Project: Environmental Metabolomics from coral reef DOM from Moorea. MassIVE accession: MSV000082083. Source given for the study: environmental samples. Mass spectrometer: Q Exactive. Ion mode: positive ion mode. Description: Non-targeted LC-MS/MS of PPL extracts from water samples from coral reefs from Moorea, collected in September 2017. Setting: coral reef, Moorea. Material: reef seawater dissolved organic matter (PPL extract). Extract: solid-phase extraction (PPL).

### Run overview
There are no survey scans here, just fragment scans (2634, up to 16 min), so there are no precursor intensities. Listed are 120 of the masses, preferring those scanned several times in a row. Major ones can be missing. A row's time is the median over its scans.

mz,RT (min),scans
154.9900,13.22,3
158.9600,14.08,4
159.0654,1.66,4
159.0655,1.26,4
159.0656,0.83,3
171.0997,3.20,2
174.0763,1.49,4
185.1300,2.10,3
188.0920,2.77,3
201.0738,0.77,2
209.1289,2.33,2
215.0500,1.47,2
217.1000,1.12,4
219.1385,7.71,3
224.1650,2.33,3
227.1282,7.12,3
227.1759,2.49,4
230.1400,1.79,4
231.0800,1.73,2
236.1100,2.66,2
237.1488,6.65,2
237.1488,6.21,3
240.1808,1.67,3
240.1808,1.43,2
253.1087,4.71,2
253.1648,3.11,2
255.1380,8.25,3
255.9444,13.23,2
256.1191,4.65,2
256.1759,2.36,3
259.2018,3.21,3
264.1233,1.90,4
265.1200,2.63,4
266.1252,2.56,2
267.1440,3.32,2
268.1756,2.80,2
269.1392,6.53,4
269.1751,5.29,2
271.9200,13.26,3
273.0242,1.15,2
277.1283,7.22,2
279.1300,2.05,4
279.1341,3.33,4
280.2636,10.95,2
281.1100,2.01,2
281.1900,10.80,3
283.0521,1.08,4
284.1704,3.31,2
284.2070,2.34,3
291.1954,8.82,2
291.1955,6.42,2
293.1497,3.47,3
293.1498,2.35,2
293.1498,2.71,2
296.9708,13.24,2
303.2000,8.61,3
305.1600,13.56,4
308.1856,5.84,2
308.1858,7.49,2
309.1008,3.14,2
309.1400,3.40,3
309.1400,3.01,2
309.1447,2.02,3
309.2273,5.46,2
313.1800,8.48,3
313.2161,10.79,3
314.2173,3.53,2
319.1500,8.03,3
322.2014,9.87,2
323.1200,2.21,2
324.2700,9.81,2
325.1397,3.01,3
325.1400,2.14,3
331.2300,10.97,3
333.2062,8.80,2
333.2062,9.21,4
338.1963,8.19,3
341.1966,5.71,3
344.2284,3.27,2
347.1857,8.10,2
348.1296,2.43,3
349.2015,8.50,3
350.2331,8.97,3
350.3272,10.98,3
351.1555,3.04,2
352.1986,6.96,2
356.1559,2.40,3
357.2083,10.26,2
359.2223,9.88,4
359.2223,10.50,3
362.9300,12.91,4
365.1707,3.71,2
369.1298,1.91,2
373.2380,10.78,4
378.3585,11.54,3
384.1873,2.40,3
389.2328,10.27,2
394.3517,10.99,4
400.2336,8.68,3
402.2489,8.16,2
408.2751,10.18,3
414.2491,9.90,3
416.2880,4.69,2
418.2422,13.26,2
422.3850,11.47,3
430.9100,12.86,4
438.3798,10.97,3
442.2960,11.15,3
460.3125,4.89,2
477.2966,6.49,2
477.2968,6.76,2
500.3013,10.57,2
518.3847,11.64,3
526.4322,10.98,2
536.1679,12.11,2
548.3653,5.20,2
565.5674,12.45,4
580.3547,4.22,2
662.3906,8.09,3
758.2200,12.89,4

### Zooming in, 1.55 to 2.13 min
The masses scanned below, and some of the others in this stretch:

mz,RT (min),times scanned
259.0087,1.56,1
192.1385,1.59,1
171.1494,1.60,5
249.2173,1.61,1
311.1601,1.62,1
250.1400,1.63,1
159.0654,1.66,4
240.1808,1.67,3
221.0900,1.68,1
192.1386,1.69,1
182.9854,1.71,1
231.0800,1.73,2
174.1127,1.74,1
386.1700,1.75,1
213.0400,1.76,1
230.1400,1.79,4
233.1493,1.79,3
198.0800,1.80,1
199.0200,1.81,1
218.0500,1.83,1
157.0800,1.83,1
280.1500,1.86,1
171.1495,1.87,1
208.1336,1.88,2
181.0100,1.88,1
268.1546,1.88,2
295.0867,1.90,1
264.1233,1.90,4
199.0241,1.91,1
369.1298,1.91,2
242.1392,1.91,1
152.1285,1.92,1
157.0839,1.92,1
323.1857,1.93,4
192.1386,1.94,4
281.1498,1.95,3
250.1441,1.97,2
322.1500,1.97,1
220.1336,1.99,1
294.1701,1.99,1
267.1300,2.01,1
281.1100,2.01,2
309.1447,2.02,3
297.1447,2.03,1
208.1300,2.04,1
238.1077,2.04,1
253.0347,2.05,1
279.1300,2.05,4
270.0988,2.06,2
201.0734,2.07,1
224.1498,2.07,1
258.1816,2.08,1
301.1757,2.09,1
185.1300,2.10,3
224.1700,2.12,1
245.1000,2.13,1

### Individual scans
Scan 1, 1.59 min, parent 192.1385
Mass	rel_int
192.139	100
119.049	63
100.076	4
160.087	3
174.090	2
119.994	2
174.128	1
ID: Peaks explained: 119.049 C8H7O+, 100.076 C5H10NO+. The ion is C12H18NO+. (p = 1.00) Likely class: Benzene and substituted derivatives.

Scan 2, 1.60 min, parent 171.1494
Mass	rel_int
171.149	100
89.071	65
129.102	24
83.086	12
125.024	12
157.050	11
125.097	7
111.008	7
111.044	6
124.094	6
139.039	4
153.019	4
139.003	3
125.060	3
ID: Assigned ions: 129.102 C6H13N2O+, 89.071 C3H9N2O+, 83.086 C6H11+. C9H19N2O+; most likely C9H18N2O as [M+H]+. No structure assigned. (p = 0.98)

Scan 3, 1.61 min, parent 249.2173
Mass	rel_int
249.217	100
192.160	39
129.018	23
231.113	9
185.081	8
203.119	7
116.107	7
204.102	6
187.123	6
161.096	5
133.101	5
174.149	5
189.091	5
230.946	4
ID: By mass alone: 174.149 C9H20NO2+, 116.107 C6H14NO+. No confident formula. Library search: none.

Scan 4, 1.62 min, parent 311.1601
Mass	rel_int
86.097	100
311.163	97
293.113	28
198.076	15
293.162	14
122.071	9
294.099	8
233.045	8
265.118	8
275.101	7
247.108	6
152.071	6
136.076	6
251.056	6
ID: By mass alone: 152.071 C8H10NO2+, 136.076 C8H10NO+, 122.071 C6H8N3+, 86.097 C5H12N+. Commonly read as 86.097 (leucine or isoleucine immonium), though other structures fit. Candidate ion formulas, none certain: C15H23N2O5+, score 0.10. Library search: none.

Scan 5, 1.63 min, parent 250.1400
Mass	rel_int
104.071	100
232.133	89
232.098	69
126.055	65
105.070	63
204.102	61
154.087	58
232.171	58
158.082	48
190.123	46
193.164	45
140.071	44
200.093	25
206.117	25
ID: By mass alone: 158.082 C7H12NO3+, 154.087 C8H12NO2+, 140.071 C7H10NO2+, 126.055 C6H8NO2+, 104.071 C4H10NO2+. No confident formula. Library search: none.

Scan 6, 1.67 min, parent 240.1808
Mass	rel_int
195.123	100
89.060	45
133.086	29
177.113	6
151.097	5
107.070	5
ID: Neutral losses: C2H7N to 195.123. Assigned ions: 195.123 C8H19O5+, 177.113 C8H17O4+, 151.097 C6H15O4+, 107.070 C4H11O3+, 89.060 C4H9O2+. Likely 3,6,9,12-Tetraoxatetradecan-1-ol, CCOCCOCCOCCOCCO (C10H22O5, [M+NH4]+). (p = 0.73). Likely class: Organooxygen compounds.
Possible structures for C10H22O5 [M+NH4]+ (probability):
  3,6,9,12-Tetraoxatetradecan-1-ol, CCOCCOCCOCCOCCO (0.73)
  none of these (0.27)

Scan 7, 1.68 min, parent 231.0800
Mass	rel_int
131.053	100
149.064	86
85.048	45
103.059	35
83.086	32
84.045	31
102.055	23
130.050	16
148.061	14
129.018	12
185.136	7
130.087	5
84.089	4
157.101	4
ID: By mass alone: 130.087 C6H12NO2+, 130.050 C5H8NO3+, 102.055 C4H8NO2+, 84.045 C4H6NO+, 83.086 C6H11+. Commonly read as 84.045 (glutamate or glutamine fragment), though other structures fit. No confident formula. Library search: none.

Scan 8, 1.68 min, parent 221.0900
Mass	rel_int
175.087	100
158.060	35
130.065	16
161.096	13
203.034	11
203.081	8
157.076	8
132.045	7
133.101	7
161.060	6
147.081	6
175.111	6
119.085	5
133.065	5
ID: By mass alone: 119.085 C9H11+. No confident formula. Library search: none.

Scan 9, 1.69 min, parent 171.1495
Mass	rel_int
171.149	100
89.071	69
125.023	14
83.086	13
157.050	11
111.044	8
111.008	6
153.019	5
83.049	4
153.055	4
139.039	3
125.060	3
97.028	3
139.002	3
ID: Fragments: 89.071 C3H9N2O+, 83.086 C6H11+. C9H19N2O+; most likely C9H18N2O as [M+H]+. No structure assigned. (p = 0.92)

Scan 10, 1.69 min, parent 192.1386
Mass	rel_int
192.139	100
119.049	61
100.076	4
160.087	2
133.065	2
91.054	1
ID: Fragment formulas: 119.049 C8H7O+, 100.076 C5H10NO+. The ion is C12H18NO+. (p = 1.00) Likely class: Benzene and substituted derivatives.

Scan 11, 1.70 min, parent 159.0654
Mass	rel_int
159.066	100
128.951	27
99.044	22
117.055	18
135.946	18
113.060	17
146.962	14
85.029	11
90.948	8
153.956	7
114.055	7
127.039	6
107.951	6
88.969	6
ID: Neutral losses: CH4O to 127.039, C2H2O to 117.055, CH2O2 to 113.060, C2H4O2 to 99.044. Peaks explained: 127.039 C6H7O3+, 117.055 C5H9O3+, 113.060 C6H9O2+, 99.044 C5H7O2+, 85.029 C4H5O2+. The ion is C7H11O4+. May be an in-source fragment.

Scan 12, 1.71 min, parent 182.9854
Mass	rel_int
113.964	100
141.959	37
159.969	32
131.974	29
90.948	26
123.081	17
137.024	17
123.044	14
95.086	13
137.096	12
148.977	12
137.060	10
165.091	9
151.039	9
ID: Reads as inorganic or metal-containing ion. A better scan would help confirm this. (p = 0.78)

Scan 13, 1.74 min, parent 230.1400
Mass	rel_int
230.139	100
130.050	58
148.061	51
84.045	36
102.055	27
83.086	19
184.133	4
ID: Losses: CH2O2 (formic acid (or H2O + CO)) to 184.133. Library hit: O=C(O)CCC(NC1CCCCC1)C(=O)O; C11H19NO4; [M+H]+.

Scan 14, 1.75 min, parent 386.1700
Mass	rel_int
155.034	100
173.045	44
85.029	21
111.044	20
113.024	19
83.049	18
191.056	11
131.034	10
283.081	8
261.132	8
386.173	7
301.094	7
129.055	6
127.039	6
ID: By mass alone: 173.045 C7H9O5+, 155.034 C7H7O4+, 113.024 C5H5O3+, 111.044 C6H7O2+, 85.029 C4H5O2+. No confident formula. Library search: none.

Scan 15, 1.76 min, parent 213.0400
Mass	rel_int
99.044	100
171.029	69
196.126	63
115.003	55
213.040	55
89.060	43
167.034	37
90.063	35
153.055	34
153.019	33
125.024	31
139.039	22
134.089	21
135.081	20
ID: Neutral losses: C2H2O to 171.029, CH2O2 to 167.034, C2H4O2 to 153.019, C2H2O3 to 139.039. By mass alone: 171.029 C7H7O5+, 153.055 C8H9O3+, 125.024 C6H5O3+, 115.003 C4H3O4+, 99.044 C5H7O2+. No confident formula. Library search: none.

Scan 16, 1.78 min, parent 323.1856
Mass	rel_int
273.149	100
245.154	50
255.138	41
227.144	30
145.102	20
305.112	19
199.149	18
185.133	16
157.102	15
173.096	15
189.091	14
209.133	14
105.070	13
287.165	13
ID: Peaks explained: 273.149 C17H21O3+, 255.138 C17H19O2+, 245.154 C16H21O2+. The ion is C18H27O5+. (p = 1.00)

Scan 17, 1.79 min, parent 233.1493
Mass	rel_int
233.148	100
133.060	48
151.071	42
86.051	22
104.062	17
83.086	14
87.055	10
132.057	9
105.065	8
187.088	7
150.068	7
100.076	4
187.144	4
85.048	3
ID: By mass alone: 100.076 C5H10NO+, 83.086 C6H11+. No confident formula. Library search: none.

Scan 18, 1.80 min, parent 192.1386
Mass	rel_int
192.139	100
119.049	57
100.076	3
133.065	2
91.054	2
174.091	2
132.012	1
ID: Fragments: 133.065 C9H9O+, 119.049 C8H7O+, 100.076 C5H10NO+. The ion is C12H18NO+. (p = 1.00) Likely class: Benzene and substituted derivatives.

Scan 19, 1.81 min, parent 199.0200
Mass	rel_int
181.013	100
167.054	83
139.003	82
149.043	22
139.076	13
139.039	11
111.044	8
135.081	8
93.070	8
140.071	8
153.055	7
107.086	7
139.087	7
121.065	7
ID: No confident formula. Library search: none.

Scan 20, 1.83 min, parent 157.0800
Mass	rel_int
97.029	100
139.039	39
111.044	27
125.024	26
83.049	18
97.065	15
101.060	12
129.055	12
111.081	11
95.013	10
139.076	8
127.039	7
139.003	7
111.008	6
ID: No confident formula. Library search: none.

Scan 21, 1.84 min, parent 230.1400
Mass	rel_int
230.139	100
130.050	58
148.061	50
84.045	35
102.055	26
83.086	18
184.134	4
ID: The precursor loses CH2O2 (formic acid (or H2O + CO)) to 184.134. C11H19NO4, [M+H]+, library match (level 2). SMILES O=C(O)CCC(NC1CCCCC1)C(=O)O Isomers are not excluded.

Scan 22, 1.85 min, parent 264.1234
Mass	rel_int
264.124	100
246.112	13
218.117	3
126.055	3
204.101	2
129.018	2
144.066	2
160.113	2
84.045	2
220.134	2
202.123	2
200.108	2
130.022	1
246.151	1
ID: Fragment formulas: 246.112 C14H16NO3+, 218.117 C13H16NO2+, 204.101 C12H14NO2+, 144.066 C6H10NO3+, 129.018 C5H5O4+, 126.055 C6H8NO2+. The ion is C14H18NO4+. (p = 1.00)

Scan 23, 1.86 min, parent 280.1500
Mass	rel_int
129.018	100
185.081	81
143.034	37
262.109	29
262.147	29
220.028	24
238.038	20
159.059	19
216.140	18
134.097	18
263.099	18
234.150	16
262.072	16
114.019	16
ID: By mass alone: 134.097 C9H12N+. No confident formula. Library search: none.

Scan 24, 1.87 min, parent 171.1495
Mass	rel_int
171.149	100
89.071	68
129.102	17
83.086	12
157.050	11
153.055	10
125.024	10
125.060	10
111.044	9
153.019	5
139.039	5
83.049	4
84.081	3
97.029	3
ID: Fragment formulas: 129.102 C6H13N2O+, 89.071 C3H9N2O+. C9H19N2O+; most likely C9H18N2O as [M+H]+. No structure assigned. (p = 0.97)

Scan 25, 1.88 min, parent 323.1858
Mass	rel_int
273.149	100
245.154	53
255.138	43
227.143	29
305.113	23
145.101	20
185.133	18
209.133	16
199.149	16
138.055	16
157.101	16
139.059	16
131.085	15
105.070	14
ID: Fragment formulas: 273.149 C17H21O3+, 255.138 C17H19O2+, 245.154 C16H21O2+, 227.143 C16H19O+, 209.133 C16H17+, 185.133 C14H17+. The ion is C18H27O5+. (p = 1.00)

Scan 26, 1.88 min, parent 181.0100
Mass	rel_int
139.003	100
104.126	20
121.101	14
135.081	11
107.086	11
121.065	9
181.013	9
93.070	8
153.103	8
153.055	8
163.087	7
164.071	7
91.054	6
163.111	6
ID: No confident formula. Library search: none.

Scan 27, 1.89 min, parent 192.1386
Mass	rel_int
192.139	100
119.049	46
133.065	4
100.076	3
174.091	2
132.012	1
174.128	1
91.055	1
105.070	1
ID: The ion is C12H18NO+. (p = 1.00) Likely class: Benzene and substituted derivatives.

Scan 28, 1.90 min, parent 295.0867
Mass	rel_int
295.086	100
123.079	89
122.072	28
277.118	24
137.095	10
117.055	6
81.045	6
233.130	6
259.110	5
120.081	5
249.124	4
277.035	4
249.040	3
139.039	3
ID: Assigned ions: 122.072 C6H8N3+, 120.081 C8H10N+, 117.055 C5H9O3+, 81.045 C4H5N2+. Tentative composition C12H15N4O3S+. (p = 0.73).
Possible structures for C12H14N4O3S [M+H]+ (probability):
  Cc1ncc(Cn2c(C)c(CC(=O)O)sc2=O)c(N)n1 (in silico) (0.14)
  Cc1ncc(C[n+]2csc(C(O)C(=O)[O-])c2C)c(N)n1 (in silico) (0.03)
  none of these (0.83)

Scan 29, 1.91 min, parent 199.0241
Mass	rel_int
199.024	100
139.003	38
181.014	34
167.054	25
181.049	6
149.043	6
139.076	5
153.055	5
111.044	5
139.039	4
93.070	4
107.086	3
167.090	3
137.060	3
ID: Neutral losses: H2O to 181.014, C2H4O2 to 139.003. C8H7O6+; most likely C8H6O6 as [M+H]+. No structure assigned. (p = 0.82)

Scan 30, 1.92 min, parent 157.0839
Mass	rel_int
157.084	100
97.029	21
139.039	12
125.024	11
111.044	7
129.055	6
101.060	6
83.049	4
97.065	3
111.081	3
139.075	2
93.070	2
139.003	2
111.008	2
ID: The ion is C6H14NaO3+. This ion alone may not settle the call.

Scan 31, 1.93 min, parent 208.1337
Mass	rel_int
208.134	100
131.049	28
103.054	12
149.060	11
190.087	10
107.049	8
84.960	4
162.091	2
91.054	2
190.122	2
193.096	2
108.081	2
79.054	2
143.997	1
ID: Peaks explained: 131.049 C9H7O+, 103.054 C8H7+. The ion is C12H18NO2+. (p = 1.00)

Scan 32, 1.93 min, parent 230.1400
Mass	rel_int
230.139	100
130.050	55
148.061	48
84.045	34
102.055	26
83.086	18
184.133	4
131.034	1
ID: Fragment formulas: 184.133 C10H18NO2+, 148.061 C5H10NO4+, 130.050 C5H8NO3+, 102.055 C4H8NO2+, 84.045 C4H6NO+, 83.086 C6H11+. Level 2: C11H19NO4 | [M+H]+ | O=C(O)CCC(NC1CCCCC1)C(=O)O Regioisomers cannot be ruled out by MS2.

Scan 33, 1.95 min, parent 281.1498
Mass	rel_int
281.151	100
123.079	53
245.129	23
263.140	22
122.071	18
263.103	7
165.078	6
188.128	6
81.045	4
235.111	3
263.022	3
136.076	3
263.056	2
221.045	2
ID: Neutral losses: H2O to 263.140, 2 H2O to 245.129. The ion is C14H21N2O4+. A better scan would help confirm this.

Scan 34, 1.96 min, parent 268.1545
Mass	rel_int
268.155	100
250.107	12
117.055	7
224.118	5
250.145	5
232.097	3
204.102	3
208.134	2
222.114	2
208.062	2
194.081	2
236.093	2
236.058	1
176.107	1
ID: Neutral losses: C2H6O to 222.114, C2H4O2 to 208.134. Fragment formulas: 222.114 C12H16NO3+, 208.134 C12H18NO2+, 204.102 C12H14NO2+, 117.055 C5H9O3+. The ion is C14H22NO4+.

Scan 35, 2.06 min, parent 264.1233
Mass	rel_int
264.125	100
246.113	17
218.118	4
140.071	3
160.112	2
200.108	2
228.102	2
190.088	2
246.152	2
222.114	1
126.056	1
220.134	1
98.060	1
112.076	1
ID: Assigned ions: 246.113 C14H16NO3+, 228.102 C14H14NO2+, 218.118 C13H16NO2+, 160.112 C11H14N+, 140.071 C7H10NO2+, 126.056 C6H8NO2+. The ion is C14H18NO4+. (p = 1.00)

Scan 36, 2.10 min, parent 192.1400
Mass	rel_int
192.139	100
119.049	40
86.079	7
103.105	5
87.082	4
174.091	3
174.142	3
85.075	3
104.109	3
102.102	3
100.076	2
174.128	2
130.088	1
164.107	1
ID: The ion is C12H18NO+. (p = 0.92) Likely class: Benzene and substituted derivatives.

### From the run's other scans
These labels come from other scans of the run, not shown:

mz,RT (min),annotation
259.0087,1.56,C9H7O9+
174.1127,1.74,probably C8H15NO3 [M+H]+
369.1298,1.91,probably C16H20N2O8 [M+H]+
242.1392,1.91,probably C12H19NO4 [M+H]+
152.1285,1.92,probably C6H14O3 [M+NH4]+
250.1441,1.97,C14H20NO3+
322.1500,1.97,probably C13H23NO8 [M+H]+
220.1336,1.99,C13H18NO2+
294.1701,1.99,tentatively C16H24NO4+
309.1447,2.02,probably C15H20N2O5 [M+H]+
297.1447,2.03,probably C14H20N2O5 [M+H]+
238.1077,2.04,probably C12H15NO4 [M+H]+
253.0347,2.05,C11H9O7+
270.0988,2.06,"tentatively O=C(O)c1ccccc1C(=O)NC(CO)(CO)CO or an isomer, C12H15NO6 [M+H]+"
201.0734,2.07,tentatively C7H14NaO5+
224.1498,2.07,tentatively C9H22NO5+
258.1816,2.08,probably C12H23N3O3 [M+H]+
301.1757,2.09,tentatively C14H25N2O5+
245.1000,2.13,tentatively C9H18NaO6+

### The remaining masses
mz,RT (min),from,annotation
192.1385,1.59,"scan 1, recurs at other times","C12H18NO+ (perhaps background, or a peak's tail)"
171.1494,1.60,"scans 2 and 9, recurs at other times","probably C9H18N2O [M+H]+ (perhaps background, or a peak's tail)"
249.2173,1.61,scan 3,unassigned
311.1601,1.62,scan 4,unassigned
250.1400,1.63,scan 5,unassigned
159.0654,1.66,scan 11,probably C7H11O4+
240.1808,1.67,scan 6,"likely 3,6,9,12-Tetraoxatetradecan-1-ol, C10H22O5 [M+NH4]+, usually a lab contaminant"
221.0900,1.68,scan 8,unassigned
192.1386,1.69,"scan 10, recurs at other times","C12H18NO+ (perhaps background, or a peak's tail)"
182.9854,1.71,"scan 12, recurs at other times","probably an inorganic or metal-containing ion (perhaps background, or a peak's tail)"
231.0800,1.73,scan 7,unassigned
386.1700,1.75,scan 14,unassigned
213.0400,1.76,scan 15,unassigned
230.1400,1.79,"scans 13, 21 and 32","putatively O=C(O)CCC(NC1CCCCC1)C(=O)O, C11H19NO4 [M+H]+"
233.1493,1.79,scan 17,unassigned
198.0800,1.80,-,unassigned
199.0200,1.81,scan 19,unassigned
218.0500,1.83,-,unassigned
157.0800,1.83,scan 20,unassigned
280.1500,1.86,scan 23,unassigned
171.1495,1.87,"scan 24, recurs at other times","probably C9H18N2O [M+H]+ (perhaps background, or a peak's tail)"
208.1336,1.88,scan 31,C12H18NO2+
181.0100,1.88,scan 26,unassigned
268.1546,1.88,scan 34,probably C14H22NO4+
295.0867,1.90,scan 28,tentatively C12H15N4O3S+
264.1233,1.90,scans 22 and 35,C14H18NO4+
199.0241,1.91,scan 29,probably C8H6O6 [M+H]+
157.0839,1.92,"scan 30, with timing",probably [M+Na]+ of the molecule that gives 152.1285 (C6H14O3)
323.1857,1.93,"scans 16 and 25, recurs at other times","C18H27O5+ (perhaps background, or a peak's tail)"
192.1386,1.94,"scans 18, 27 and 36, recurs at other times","C12H18NO+ (perhaps background, or a peak's tail)"
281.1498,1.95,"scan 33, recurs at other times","probably C14H21N2O4+ (perhaps background, or a peak's tail)"
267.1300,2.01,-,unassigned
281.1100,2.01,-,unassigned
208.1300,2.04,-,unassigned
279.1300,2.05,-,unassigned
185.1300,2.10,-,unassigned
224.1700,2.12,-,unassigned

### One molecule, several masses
- At 1.92 min, 2 masses probably come from one molecule, C6H14O3: 152.1285 [M+NH4]+ and 157.0839 [M+Na]+.